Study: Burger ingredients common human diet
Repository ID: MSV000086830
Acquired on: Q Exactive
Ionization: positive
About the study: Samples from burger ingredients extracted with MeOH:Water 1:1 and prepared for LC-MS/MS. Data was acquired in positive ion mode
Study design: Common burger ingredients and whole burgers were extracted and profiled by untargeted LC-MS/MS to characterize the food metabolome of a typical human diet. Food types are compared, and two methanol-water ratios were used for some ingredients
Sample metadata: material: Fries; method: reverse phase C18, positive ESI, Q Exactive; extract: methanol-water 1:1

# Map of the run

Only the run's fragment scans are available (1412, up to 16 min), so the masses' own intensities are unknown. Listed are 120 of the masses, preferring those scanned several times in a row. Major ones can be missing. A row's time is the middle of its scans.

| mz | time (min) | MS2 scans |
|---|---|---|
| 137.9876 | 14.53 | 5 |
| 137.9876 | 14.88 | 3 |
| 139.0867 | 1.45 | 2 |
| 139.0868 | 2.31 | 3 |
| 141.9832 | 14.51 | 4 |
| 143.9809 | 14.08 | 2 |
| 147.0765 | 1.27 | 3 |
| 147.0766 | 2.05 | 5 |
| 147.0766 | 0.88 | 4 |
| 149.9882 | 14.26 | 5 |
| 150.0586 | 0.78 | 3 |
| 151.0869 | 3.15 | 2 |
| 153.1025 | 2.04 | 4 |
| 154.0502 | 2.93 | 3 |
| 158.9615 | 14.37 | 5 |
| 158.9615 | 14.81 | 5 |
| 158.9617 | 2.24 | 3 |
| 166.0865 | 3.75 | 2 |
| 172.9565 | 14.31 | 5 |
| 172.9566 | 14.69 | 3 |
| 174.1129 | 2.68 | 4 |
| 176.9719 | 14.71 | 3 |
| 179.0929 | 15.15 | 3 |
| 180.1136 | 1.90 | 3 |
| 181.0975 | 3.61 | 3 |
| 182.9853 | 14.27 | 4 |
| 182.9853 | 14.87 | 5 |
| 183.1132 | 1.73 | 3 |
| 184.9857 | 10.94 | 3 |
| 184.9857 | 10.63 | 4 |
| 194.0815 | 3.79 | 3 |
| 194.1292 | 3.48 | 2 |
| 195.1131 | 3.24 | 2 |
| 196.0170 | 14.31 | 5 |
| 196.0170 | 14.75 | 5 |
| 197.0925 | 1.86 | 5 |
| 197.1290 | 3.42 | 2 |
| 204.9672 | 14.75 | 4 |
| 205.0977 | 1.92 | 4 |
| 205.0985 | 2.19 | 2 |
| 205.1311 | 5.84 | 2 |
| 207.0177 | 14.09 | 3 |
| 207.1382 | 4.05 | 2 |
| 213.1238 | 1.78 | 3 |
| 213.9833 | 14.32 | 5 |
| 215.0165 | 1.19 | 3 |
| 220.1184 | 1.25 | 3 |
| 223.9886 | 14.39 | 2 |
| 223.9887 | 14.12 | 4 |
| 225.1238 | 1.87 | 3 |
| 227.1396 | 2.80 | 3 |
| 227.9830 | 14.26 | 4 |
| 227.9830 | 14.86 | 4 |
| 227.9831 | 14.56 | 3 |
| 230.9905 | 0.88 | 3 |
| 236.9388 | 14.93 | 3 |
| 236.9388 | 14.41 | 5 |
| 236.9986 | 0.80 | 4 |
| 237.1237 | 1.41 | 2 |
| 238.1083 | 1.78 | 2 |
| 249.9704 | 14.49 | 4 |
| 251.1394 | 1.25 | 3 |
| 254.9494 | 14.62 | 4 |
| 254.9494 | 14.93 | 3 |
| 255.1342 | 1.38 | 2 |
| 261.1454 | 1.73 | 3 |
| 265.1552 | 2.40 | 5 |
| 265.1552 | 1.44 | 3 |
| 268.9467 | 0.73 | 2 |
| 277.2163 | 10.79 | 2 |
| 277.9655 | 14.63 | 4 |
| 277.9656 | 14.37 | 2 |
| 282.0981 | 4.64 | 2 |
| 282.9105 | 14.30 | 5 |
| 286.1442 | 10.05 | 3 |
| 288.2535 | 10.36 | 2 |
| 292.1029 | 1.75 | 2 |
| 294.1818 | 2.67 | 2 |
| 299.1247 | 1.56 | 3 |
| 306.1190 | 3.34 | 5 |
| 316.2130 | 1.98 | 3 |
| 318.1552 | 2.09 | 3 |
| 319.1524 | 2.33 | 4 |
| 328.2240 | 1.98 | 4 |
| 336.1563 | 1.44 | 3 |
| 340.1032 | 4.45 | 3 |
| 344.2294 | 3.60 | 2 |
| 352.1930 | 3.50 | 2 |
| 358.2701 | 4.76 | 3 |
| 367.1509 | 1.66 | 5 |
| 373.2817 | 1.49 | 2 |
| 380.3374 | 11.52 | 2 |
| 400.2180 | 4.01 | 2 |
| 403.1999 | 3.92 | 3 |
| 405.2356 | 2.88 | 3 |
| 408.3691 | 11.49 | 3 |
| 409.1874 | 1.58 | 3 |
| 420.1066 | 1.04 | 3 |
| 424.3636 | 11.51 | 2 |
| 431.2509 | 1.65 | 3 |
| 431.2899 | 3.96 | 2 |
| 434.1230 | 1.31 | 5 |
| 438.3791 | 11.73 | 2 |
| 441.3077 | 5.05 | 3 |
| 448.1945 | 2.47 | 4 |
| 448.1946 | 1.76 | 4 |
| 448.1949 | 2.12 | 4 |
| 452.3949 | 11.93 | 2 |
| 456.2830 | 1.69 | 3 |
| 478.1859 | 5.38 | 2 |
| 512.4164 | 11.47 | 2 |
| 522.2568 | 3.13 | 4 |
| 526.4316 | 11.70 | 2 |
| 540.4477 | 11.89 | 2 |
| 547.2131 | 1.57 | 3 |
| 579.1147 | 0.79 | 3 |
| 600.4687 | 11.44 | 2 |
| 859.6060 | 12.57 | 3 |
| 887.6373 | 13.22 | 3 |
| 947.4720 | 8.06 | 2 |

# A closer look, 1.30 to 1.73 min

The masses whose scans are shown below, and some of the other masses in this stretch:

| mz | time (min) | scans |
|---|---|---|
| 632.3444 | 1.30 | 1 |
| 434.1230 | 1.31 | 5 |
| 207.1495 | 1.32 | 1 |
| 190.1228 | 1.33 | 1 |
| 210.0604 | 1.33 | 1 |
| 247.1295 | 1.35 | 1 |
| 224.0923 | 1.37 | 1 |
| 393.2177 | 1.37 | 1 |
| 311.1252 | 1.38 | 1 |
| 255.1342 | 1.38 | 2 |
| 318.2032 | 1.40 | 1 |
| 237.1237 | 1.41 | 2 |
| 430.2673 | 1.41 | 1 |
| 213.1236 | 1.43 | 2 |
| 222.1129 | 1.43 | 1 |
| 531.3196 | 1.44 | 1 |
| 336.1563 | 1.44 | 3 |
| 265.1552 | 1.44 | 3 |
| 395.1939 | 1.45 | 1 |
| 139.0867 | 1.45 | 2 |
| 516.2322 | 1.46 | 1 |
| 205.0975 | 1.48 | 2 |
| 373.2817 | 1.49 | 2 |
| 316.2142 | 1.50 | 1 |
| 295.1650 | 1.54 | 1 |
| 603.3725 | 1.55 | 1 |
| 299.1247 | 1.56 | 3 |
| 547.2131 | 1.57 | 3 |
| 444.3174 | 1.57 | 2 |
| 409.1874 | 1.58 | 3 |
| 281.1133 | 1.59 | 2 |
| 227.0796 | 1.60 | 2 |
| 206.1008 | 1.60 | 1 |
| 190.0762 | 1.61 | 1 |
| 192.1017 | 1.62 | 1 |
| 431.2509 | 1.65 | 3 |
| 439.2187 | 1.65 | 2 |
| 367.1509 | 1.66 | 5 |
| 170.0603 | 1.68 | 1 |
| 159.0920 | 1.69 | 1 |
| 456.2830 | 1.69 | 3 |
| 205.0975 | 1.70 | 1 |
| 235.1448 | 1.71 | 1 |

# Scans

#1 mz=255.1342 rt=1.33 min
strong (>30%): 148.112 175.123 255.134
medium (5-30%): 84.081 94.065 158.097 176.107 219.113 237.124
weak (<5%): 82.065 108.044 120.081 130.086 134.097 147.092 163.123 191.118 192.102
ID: [M+H]+ of C12H18N2O4; best candidate, uncertain: pyrraline, NC(CCCCn1c(C=O)ccc1CO)C(=O)O. Likely class: Carboxylic acids and derivatives.
Structure candidates for C12H18N2O4 [M+H]+, most likely first:
  pyrraline, NC(CCCCn1c(C=O)ccc1CO)C(=O)O (0.70)
  NC(CCCCc1cc(CO)[nH]c1C=O)C(=O)O (0.04)
  none of these (0.26)
Peaks:
  255.134 C12H19N2O4+ precursor
  237.124 C12H17N2O3+
  219.113 C12H15N2O2+
  176.107 C11H14NO+
  175.123 C11H15N2+
  158.097 C11H12N+
  148.112 C10H14N+
  94.065 C6H8N+
  84.081 C5H10N+

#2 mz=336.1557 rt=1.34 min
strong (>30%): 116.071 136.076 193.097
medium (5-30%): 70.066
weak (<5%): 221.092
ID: Likely Gly-Tyr-Pro, NCC(=O)NC(Cc1ccc(O)cc1)C(=O)N1CCCC1C(=O)O or a close isomer (C16H21N3O5, [M+H]+). Likely class: Carboxylic acids and derivatives.
Peaks:
  193.097 C10H13N2O2+
  136.076 C8H10NO+
  116.071 C5H10NO2+
  70.066 C4H8N+

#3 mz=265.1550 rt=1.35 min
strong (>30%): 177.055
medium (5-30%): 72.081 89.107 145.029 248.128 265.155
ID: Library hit: Feruloylputrescine; C14H20N2O3; [M+H]+; COc1cc(C=CC(=O)NCCCCN)ccc1O. (Cinnamic acids and derivatives).
Peaks:
  265.155 C14H21N2O3+ precursor
  248.128 C14H18NO3+
  177.055 C10H9O3+ feruloyl acylium
  145.029 C9H5O2+
  89.107 C4H13N2+
  72.081 C4H10N+

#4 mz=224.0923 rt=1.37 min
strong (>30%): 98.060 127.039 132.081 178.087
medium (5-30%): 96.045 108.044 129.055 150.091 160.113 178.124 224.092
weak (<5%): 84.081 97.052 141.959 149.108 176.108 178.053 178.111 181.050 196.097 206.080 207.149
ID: C11H14NO4+; most likely C11H13NO4 as [M+H]+. No structure assigned.
Structure candidates for C11H13NO4 [M+H]+, most likely first:
  2-(carboxymethylamino)-3-phenylpropanoic acid, O=C(O)CNC(Cc1ccccc1)C(=O)O (0.10)
  none of these (0.90)
Peaks:
  224.092 C11H14NO4+ precursor
  181.050 C9H9O4+
  178.087 C10H12NO2+
  150.091 C9H12NO+
  132.081 C9H10N+
  129.055 C6H9O3+
  127.039 C6H7O3+
  108.044 C6H6NO+
  98.060 C5H8NO+
  96.045 C5H6NO+
  84.081 C5H10N+

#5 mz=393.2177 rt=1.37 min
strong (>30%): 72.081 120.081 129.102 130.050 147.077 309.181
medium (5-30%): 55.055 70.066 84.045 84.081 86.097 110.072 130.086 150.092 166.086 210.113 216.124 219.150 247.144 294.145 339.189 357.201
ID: Formula candidates: C24H29N2O3+, score 0.59. Top candidate: [M+H]+ of C24H28N2O3. If C24H29N2O3+: fragments: 247.144 C14H19N2O2+, 219.150 C13H19N2O+, 210.113 C11H16NO3+, 166.086 C9H12NO2+, 150.092 C9H12NO+, 147.077 C5H11N2O3+, 130.086 C6H12NO2+, 130.050 C5H8NO3+, 129.102 C6H13N2O+, 120.081 C8H10N+, 86.097 C5H12N+, 84.081 C5H10N+, 84.045 C4H6NO+, 72.081 C4H10N+, 70.066 C4H8N+, 55.055 C4H7+.

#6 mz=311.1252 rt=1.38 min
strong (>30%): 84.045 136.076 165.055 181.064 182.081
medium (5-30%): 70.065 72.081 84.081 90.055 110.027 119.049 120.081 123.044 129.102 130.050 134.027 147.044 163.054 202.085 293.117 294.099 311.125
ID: C14H18N2O6, [M+H]+: Glutamyltyrosine or an isomer (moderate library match). NC(CCC(O)=NC(Cc1ccc(O)cc1)C(=O)O)C(=O)O. Compound class: Organic acids and derivatives > Carboxylic acids and derivatives.
Peaks:
  311.125 C14H19N2O6+ precursor
  294.099 C14H16NO6+
  182.081 C9H12NO3+
  165.055 C9H9O3+
  147.044 C9H7O2+
  136.076 C8H10NO+
  130.050 C5H8NO3+
  123.044 C7H7O2+
  119.049 C8H7O+
  84.045 C4H6NO+

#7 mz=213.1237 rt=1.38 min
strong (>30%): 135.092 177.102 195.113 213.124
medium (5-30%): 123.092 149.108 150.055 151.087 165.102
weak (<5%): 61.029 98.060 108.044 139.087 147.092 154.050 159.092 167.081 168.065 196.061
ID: C10H17N2O3+; most likely C10H16N2O3 as [M+H]+. No structure assigned. Likely class: Diazines.
Structure candidates for C10H16N2O3 [M+H]+, most likely first:
  Cc1cnc(C)c(CC(O)C(O)CO)n1 (in silico) (0.08)
  4-(5,6-dimethylpyrazin-2-yl)butane-1,2,3-triol, Cc1ncc(CC(O)C(O)CO)nc1C (0.07)
  Cc1cnc(CC(O)C(O)CO)c(C)n1 (in silico) (0.04)
  none of these (0.81)
Peaks:
  213.124 C10H17N2O3+ precursor
  195.113 C10H15N2O2+
  177.102 C10H13N2O+
  168.065 C8H10NO3+
  167.081 C8H11N2O2+
  165.102 C9H13N2O+
  159.092 C10H11N2+
  154.050 C7H8NO3+
  151.087 C8H11N2O+
  150.055 C8H8NO2+
  149.108 C9H13N2+
  147.092 C9H11N2+
  135.092 C8H11N2+
  123.092 C7H11N2+
  61.029 C2H5O2+

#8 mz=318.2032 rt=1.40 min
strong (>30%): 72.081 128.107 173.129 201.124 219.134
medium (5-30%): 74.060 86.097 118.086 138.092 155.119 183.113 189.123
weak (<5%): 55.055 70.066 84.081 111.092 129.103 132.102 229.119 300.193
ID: C14H28N3O5+; most likely C14H27N3O5 as [M+H]+. No structure assigned.
Structure candidates for C14H27N3O5 [M+H]+, most likely first:
  Val-Thr-Val, CC(C)C(N)C(=O)NC(C(=O)NC(C(=O)O)C(C)C)C(C)O (0.49)
  none of these (0.51)
Peaks:
  300.193 C14H26N3O4+
  219.134 C9H19N2O4+
  201.124 C9H17N2O3+
  189.123 C8H17N2O3+
  183.113 C9H15N2O2+
  173.129 C8H17N2O2+
  155.119 C8H15N2O+
  138.092 C8H12NO+
  128.107 C7H14NO+
  118.086 C5H12NO2+
  111.092 C6H11N2+
  86.097 C5H12N+
  84.081 C5H10N+
  74.060 C3H8NO+
  72.081 C4H10N+

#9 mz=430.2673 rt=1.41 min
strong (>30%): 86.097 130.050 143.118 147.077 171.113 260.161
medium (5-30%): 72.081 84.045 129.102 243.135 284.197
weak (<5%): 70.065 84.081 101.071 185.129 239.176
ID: C19H36N5O6+; most likely C19H35N5O6 as [M+H]+. No structure assigned. Likely class: Polypeptides.
Structure candidates for C19H35N5O6 [M+H]+, most likely first:
  CC(C)CC(NC(=O)C(NC(=O)C(C)N)C(C)C)C(=O)NC(CCC(N)=O)C(=O)O (in silico) (0.09)
  CCC(C)C(NC(=O)C(NC(=O)C(C)N)C(C)C)C(=O)NC(CCC(N)=O)C(=O)O (in silico) (0.03)
  none of these (0.88)
Peaks:
  284.197 C14H26N3O3+
  260.161 C11H22N3O4+
  243.135 C11H19N2O4+
  171.113 C8H15N2O2+
  147.077 C5H11N2O3+
  143.118 C7H15N2O+
  130.050 C5H8NO3+
  129.102 C6H13N2O+
  86.097 C5H12N+
  84.081 C5H10N+
  84.045 C4H6NO+
  72.081 C4H10N+

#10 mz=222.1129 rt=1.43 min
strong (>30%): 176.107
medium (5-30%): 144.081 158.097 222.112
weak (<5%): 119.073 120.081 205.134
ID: The ion is C12H16NO3+. Possibly formed in the source.
Peaks:
  222.112 C12H16NO3+ precursor
  176.107 C11H14NO+
  158.097 C11H12N+
  144.081 C10H10N+
  120.081 C8H10N+

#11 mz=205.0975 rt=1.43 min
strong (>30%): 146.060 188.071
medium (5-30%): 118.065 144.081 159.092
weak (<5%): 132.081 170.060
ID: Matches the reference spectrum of Tryptophan. Formula C11H12N2O2, ion [M+H]+, structure NC(Cc1c[nH]c2ccccc12)C(=O)O. Alternative with the same formula: O=C(O)CNCc1c[nH]c2ccccc12. Belongs to Organoheterocyclic compounds > Indoles and derivatives.
Peaks:
  188.071 C11H10NO2+
  170.060 C11H8NO+
  159.092 C10H11N2+
  146.060 C9H8NO+
  144.081 C10H10N+
  132.081 C9H10N+
  118.065 C8H8N+

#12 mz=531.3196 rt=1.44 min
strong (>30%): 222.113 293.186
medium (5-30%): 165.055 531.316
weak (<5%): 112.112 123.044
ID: [M+H]+ of C28H42N4O6, probably Kukoamine A, O=C(CCc1ccc(O)c(O)c1)NCCCNCCCCNCCCNC(=O)CCc1ccc(O)c(O)c1. Likely class: Phenols.
Structure candidates for C28H42N4O6 [M+H]+, most likely first:
  Kukoamine A, O=C(CCc1ccc(O)c(O)c1)NCCCNCCCCNCCCNC(=O)CCc1ccc(O)c(O)c1 (0.82)
  Kukoamine B, NCCCN(CCCCNCCCNC(=O)CCc1ccc(O)c(O)c1)C(=O)CCc1ccc(O)c(O)c1 (0.14)
  none of these (0.04)
Peaks:
  531.316 C28H43N4O6+ precursor
  293.186 C16H25N2O3+
  222.113 C12H16NO3+
  165.055 C9H9O3+
  123.044 C7H7O2+
  112.112 C7H14N+

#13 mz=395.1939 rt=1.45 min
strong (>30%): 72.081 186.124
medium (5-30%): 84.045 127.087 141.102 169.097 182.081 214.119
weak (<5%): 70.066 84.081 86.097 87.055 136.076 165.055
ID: [M+H]+ of C18H26N4O6; a weak lead is Asn-Val-Tyr, CC(C)C(NC(=O)C(N)CC(N)=O)C(=O)NC(Cc1ccc(O)cc1)C(=O)O or something close to it.
Peaks:
  214.119 C9H16N3O3+
  186.124 C8H16N3O2+
  182.081 C9H12NO3+
  169.097 C8H13N2O2+
  141.102 C7H13N2O+
  136.076 C8H10NO+
  127.087 C6H11N2O+
  84.045 C4H6NO+
  72.081 C4H10N+

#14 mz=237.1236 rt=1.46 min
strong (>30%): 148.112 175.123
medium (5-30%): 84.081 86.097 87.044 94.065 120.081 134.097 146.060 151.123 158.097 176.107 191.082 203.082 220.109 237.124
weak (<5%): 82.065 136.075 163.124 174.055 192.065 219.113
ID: Appears at about the same time as scan 1, and together they fit one molecule, C12H18N2O4, as [M+H]+ there and [M+H-H2O]+ here. The ion is then C12H17N2O3+.
Peaks:
  237.124 C12H17N2O3+ precursor
  219.113 C12H15N2O2+
  203.082 C11H11N2O2+
  191.082 C10H11N2O2+
  176.107 C11H14NO+
  175.123 C11H15N2+
  163.124 C10H15N2+
  158.097 C11H12N+
  151.123 C9H15N2+
  148.112 C10H14N+
  146.060 C9H8NO+
  134.097 C9H12N+
  120.081 C8H10N+
  94.065 C6H8N+
  87.044 C4H7O2+
  86.097 C5H12N+
  84.081 C5H10N+

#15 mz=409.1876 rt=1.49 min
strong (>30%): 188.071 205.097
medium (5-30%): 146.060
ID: The ion is C22H25N4O4+. Likely class: Indoles and derivatives.
Peaks:
  205.097 C11H13N2O2+
  188.071 C11H10NO2+
  146.060 C9H8NO+

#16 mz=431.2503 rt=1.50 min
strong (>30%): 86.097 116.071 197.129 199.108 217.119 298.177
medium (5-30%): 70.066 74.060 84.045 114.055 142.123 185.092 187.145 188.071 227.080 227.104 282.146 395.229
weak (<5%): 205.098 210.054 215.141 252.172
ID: C19H35N4O7+; most likely C19H34N4O7 as [M+H]+. No structure assigned.
Structure candidates for C19H34N4O7 [M+H]+, most likely first:
  CC(C)CC(N)C(=O)NC(C(=O)NC(C(=O)N1CCCC1C(=O)O)C(C)O)C(C)O (in silico) (0.16)
  none of these (0.84)
Peaks:
  395.229 C19H31N4O5+
  298.177 C14H24N3O4+
  282.146 C13H20N3O4+
  227.104 C10H15N2O4+
  227.080 C10H13NO5+•
  217.119 C9H17N2O4+
  199.108 C9H15N2O3+
  197.129 C10H17N2O2+
  188.071 C11H10NO2+
  187.145 C9H19N2O2+
  185.092 C8H13N2O3+
  142.123 C8H16NO+
  116.071 C5H10NO2+
  114.055 C5H8NO2+
  86.097 C5H12N+
  84.045 C4H6NO+
  74.060 C3H8NO+
  70.066 C4H8N+

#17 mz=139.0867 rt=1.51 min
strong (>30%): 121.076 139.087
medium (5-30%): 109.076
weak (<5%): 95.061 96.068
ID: C7H11N2O+; most likely C7H10N2O as [M+H]+. No structure assigned.
Structure candidates for C7H10N2O [M+H]+, most likely first:
  2-(3-methylpyrazin-2-yl)ethanol, Cc1nccnc1CCO (0.30)
  2-(6-methylpyrazin-2-yl)ethanol, Cc1cncc(CCO)n1 (0.21)
  2-(5-methylpyrazin-2-yl)ethanol, Cc1cnc(CCO)cn1 (0.05)
  3-(2-methyl-1H-imidazol-5-yl)prop-2-en-1-ol, Cc1ncc(C=CCO)[nH]1 (0.03)
  none of these (0.41)
Peaks:
  139.087 C7H11N2O+ precursor
  121.076 C7H9N2+
  109.076 C6H9N2+

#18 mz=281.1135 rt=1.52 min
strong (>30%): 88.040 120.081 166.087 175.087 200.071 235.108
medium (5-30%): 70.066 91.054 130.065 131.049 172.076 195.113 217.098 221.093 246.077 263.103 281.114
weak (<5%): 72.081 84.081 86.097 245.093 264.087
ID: Putatively Asp-Phe (C13H16N2O5, [M+H]+): NC(CC(=O)O)C(=O)NC(Cc1ccccc1)C(=O)O. Class: Organic acids and derivatives > Carboxylic acids and derivatives.
Peaks:
  281.114 C13H17N2O5+ precursor
  263.103 C13H15N2O4+
  246.077 C13H12NO4+
  245.093 C13H13N2O3+
  235.108 C12H15N2O3+
  221.093 C11H13N2O3+
  217.098 C12H13N2O2+
  200.071 C12H10NO2+
  175.087 C10H11N2O+
  172.076 C11H10NO+
  166.087 C9H12NO2+
  131.049 C9H7O+
  130.065 C9H8N+
  120.081 C8H10N+ phenylalanine immonium
  91.054 C7H7+ benzyl/tropylium
  88.040 C3H6NO2+

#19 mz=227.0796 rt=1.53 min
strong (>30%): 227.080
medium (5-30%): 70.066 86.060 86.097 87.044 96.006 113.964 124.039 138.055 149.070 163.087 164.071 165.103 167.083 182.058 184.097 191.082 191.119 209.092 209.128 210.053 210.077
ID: [M+Na]+ of C11H12N2O2, probably Tryptophan, NC(Cc1c[nH]c2ccccc12)C(=O)O.
Structure candidates for C11H12N2O2 [M+Na]+, most likely first:
  Tryptophan, NC(Cc1c[nH]c2ccccc12)C(=O)O (0.78)
  none of these (0.22)
Peaks:
  227.080 C11H12N2NaO2+ precursor
  210.077 C11H11N2NaO+•
  210.053 C11H9NNaO2+
  191.082 C10H11N2O2+
  182.058 C10H9NNaO+
  164.071 C9H10NO2+
  163.087 C9H11N2O+
  149.070 C8H9N2O+
  138.055 C7H8NO2+
  124.039 C6H6NO2+
  96.006 C2H3NNaO2+
  87.044 C4H7O2+
  86.060 C4H8NO+
  70.066 C4H8N+

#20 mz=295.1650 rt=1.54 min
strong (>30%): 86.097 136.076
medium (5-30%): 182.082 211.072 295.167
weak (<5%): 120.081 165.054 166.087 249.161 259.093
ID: Level 3: C15H22N2O4 | [M+H]+ | Ile-Tyr or isomer | CCC(C)C(N)C(=O)NC(Cc1ccc(O)cc1)C(=O)O. (Organic acids and derivatives / Carboxylic acids and derivatives).
Peaks:
  295.167 C15H23N2O4+ precursor
  182.082 C9H12NO3+
  165.054 C9H9O3+
  136.076 C8H10NO+
  120.081 C8H10N+
  86.097 C5H12N+

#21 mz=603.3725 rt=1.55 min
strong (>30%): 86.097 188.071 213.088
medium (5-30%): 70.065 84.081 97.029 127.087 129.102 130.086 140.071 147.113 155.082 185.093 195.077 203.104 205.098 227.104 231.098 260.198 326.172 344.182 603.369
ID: C27H51N6O9+; most likely C27H50N6O9 as [M+H]+. No structure assigned.
Structure candidates for C27H50N6O9 [M+H]+, most likely first:
  CCC(C)C(NC(=O)C(CC(C)C)NC(=O)C(CCC(=O)O)NC(=O)C(N)C(C)O)C(=O)NC(CCCCN)C(=O)O (in silico) (0.11)
  none of these (0.89)
Peaks:
  603.369 C27H51N6O9+ precursor
  344.182 C15H26N3O6+
  326.172 C15H24N3O5+
  227.104 C11H11N6+
  205.098 C11H13N2O2+
  195.077 C9H11N2O3+
  188.071 C11H10NO2+
  185.093 C8H13N2O3+
  155.082 C7H11N2O2+
  147.113 C6H15N2O2+
  140.071 C7H10NO2+
  130.086 C6H12NO2+
  129.102 C6H13N2O+
  127.087 C6H11N2O+
  97.029 C5H5O2+
  86.097 C5H12N+
  84.081 C5H10N+
  70.065 C4H8N+

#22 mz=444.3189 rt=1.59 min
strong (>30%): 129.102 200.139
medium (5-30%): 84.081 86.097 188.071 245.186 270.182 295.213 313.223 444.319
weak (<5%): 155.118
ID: C21H42N5O5+; most likely C21H41N5O5 as [M+H]+. No structure assigned. Likely class: Polypeptides.
Peaks:
  444.319 C21H42N5O5+ precursor
  313.223 C15H29N4O3+
  295.213 C15H27N4O2+
  270.182 C13H24N3O3+
  245.186 C12H25N2O3+
  200.139 C9H18N3O2+
  188.071 C11H10NO2+
  155.118 C8H15N2O+
  129.102 C6H13N2O+
  86.097 C5H12N+
  84.081 C5H10N+

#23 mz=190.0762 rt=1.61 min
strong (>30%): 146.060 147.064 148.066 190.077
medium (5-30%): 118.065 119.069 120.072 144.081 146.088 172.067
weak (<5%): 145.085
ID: Neutral losses: C2H2O to 148.066.

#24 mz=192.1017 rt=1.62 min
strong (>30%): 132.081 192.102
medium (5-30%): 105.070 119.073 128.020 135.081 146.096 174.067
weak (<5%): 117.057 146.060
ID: The ion is C11H14NO2+.
Peaks:
  192.102 C11H14NO2+ precursor
  146.096 C10H12N+
  146.060 C9H8NO+
  135.081 C9H11O+
  132.081 C9H10N+
  105.070 C8H9+

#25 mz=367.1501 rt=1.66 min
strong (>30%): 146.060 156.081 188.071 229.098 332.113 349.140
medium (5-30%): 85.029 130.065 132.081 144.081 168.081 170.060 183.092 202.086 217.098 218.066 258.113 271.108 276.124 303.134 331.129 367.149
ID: Level 3: C17H22N2O7 | [M+H]+ | 1-beta-D-Glucopyranosyl-L-tryptophan or isomer | NC(Cc1cn(C2OC(CO)C(O)C(O)C2O)c2ccccc12)C(=O)O. (Nucleosides, nucleotides, and analogues > Nucleoside and nucleotide analogues).
Peaks:
  367.149 C17H23N2O7+ precursor
  332.113 C17H18NO6+
  303.134 C16H19N2O4+
  276.124 C15H18NO4+
  258.113 C15H16NO3+
  229.098 C13H13N2O2+
  218.066 C8H12NO6+
  202.086 C12H12NO2+
  188.071 C11H10NO2+
  183.092 C12H11N2+
  170.060 C11H8NO+
  168.081 C12H10N+
  156.081 C11H10N+
  146.060 C9H8NO+
  144.081 C10H10N+
  132.081 C9H10N+
  130.065 C9H8N+
  85.029 C4H5O2+

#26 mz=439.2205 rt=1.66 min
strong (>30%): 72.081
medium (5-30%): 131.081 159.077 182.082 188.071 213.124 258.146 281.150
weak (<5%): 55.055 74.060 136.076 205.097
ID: C20H31N4O7+; most likely C20H30N4O7 as [M+H]+. No structure assigned. Likely class: Polypeptides.
Peaks:
  281.150 C14H21N2O4+
  258.146 C11H20N3O4+
  213.124 C10H17N2O3+
  205.097 C11H13N2O2+
  188.071 C11H10NO2+
  182.082 C9H12NO3+
  159.077 C6H11N2O3+
  136.076 C8H10NO+
  131.081 C5H11N2O2+
  72.081 C4H10N+

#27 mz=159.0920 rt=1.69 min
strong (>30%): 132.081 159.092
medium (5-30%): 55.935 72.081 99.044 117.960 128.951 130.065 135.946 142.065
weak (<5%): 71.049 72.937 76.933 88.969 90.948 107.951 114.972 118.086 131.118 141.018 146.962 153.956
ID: The ion is C10H11N2+.
Peaks:
  159.092 C10H11N2+ precursor
  142.065 C10H8N+
  132.081 C9H10N+
  130.065 C9H8N+

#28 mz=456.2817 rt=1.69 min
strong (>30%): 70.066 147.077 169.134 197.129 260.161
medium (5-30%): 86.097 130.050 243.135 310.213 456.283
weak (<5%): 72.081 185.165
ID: C21H38N5O6+; most likely C21H37N5O6 as [M+H]+. No structure assigned. Likely class: Polypeptides.
Structure candidates for C21H37N5O6 [M+H]+, most likely first:
  CC(C)CC(NC(=O)C(NC(=O)C1CCCN1)C(C)C)C(=O)NC(CCC(N)=O)C(=O)O (in silico) (0.14)
  CCC(C)C(NC(=O)C(NC(=O)C1CCCN1)C(C)C)C(=O)NC(CCC(N)=O)C(=O)O (in silico) (0.07)
  none of these (0.79)
Peaks:
  456.283 C21H38N5O6+ precursor
  310.213 C16H28N3O3+
  260.161 C11H22N3O4+
  243.135 C11H19N2O4+
  197.129 C10H17N2O2+
  169.134 C9H17N2O+
  147.077 C5H11N2O3+
  130.050 C5H8NO3+
  86.097 C5H12N+
  70.066 C4H8N+

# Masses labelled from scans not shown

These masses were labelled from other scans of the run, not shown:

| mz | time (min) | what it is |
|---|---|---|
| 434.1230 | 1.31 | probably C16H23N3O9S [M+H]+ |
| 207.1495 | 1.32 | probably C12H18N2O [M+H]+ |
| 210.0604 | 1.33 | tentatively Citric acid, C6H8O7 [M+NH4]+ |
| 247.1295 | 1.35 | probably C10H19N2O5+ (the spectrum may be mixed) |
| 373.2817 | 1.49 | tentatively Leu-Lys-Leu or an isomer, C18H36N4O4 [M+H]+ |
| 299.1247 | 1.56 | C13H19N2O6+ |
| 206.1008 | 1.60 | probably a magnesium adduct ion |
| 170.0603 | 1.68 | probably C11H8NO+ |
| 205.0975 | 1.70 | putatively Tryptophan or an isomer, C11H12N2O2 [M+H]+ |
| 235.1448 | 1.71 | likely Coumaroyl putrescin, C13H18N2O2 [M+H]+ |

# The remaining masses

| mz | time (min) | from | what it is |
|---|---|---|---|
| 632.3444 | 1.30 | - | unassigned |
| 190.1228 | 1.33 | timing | probably [M+H-NH3]+ of the molecule that gives 207.1495 (C12H18N2O) |
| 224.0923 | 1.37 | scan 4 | probably C11H13NO4 [M+H]+ |
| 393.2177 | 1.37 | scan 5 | unassigned |
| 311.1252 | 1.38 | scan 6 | tentatively Glutamyltyrosine or an isomer, C14H18N2O6 [M+H]+ |
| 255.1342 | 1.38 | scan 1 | tentatively pyrraline, C12H18N2O4 [M+H]+ |
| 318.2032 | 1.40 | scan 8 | probably C14H27N3O5 [M+H]+ |
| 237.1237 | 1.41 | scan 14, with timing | probably [M+H-H2O]+ of the molecule that gives 255.1342 (tentatively pyrraline) |
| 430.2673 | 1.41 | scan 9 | probably C19H35N5O6 [M+H]+ |
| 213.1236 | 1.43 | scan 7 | probably C10H16N2O3 [M+H]+ |
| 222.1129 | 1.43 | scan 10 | C12H16NO3+ |
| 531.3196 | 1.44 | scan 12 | likely Kukoamine A, C28H42N4O6 [M+H]+ |
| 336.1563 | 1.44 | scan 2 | likely Gly-Tyr-Pro or an isomer, C16H21N3O5 [M+H]+ |
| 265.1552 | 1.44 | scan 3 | putatively Feruloylputrescine, C14H20N2O3 [M+H]+ |
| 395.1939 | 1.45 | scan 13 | tentatively Asn-Val-Tyr or an isomer, C18H26N4O6 [M+H]+ |
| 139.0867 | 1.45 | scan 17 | probably C7H10N2O [M+H]+ |
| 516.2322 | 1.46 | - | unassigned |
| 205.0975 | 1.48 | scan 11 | putatively Tryptophan or an isomer, C11H12N2O2 [M+H]+ |
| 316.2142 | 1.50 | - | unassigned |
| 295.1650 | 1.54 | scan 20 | tentatively Ile-Tyr or an isomer, C15H22N2O4 [M+H]+ |
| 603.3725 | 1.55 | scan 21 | probably C27H50N6O9 [M+H]+ |
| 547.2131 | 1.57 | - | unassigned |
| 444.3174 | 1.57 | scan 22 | probably C21H41N5O5 [M+H]+ |
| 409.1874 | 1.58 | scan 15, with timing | probably [2M+H]+ of the molecule that gives 227.0796 (likely Tryptophan) |
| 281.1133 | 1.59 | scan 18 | putatively Asp-Phe, C13H16N2O5 [M+H]+ |
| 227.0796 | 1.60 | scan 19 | likely Tryptophan, C11H12N2O2 [M+Na]+ |
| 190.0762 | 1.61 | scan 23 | unassigned |
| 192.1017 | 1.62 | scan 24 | C11H14NO2+ |
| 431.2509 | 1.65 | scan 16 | probably C19H34N4O7 [M+H]+ |
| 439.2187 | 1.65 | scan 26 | probably C20H30N4O7 [M+H]+ |
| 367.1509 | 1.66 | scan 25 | tentatively 1-beta-D-Glucopyranosyl-L-tryptophan or an isomer, C17H22N2O7 [M+H]+ |
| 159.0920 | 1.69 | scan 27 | C10H11N2+ |
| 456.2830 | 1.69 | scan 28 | probably C21H37N5O6 [M+H]+ |

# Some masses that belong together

- At 1.32 min, 2 masses probably come from one molecule, C12H18N2O: 207.1495 [M+H]+ and 190.1228 [M+H-NH3]+.
- At 1.38 min, 2 masses probably come from one molecule, tentatively pyrraline (C12H18N2O4): 255.1342 [M+H]+ and 237.1237 [M+H-H2O]+.
- At 1.60 min, 2 masses probably come from one molecule, likely Tryptophan (C11H12N2O2): 227.0796 [M+Na]+ and 409.1874 [2M+H]+.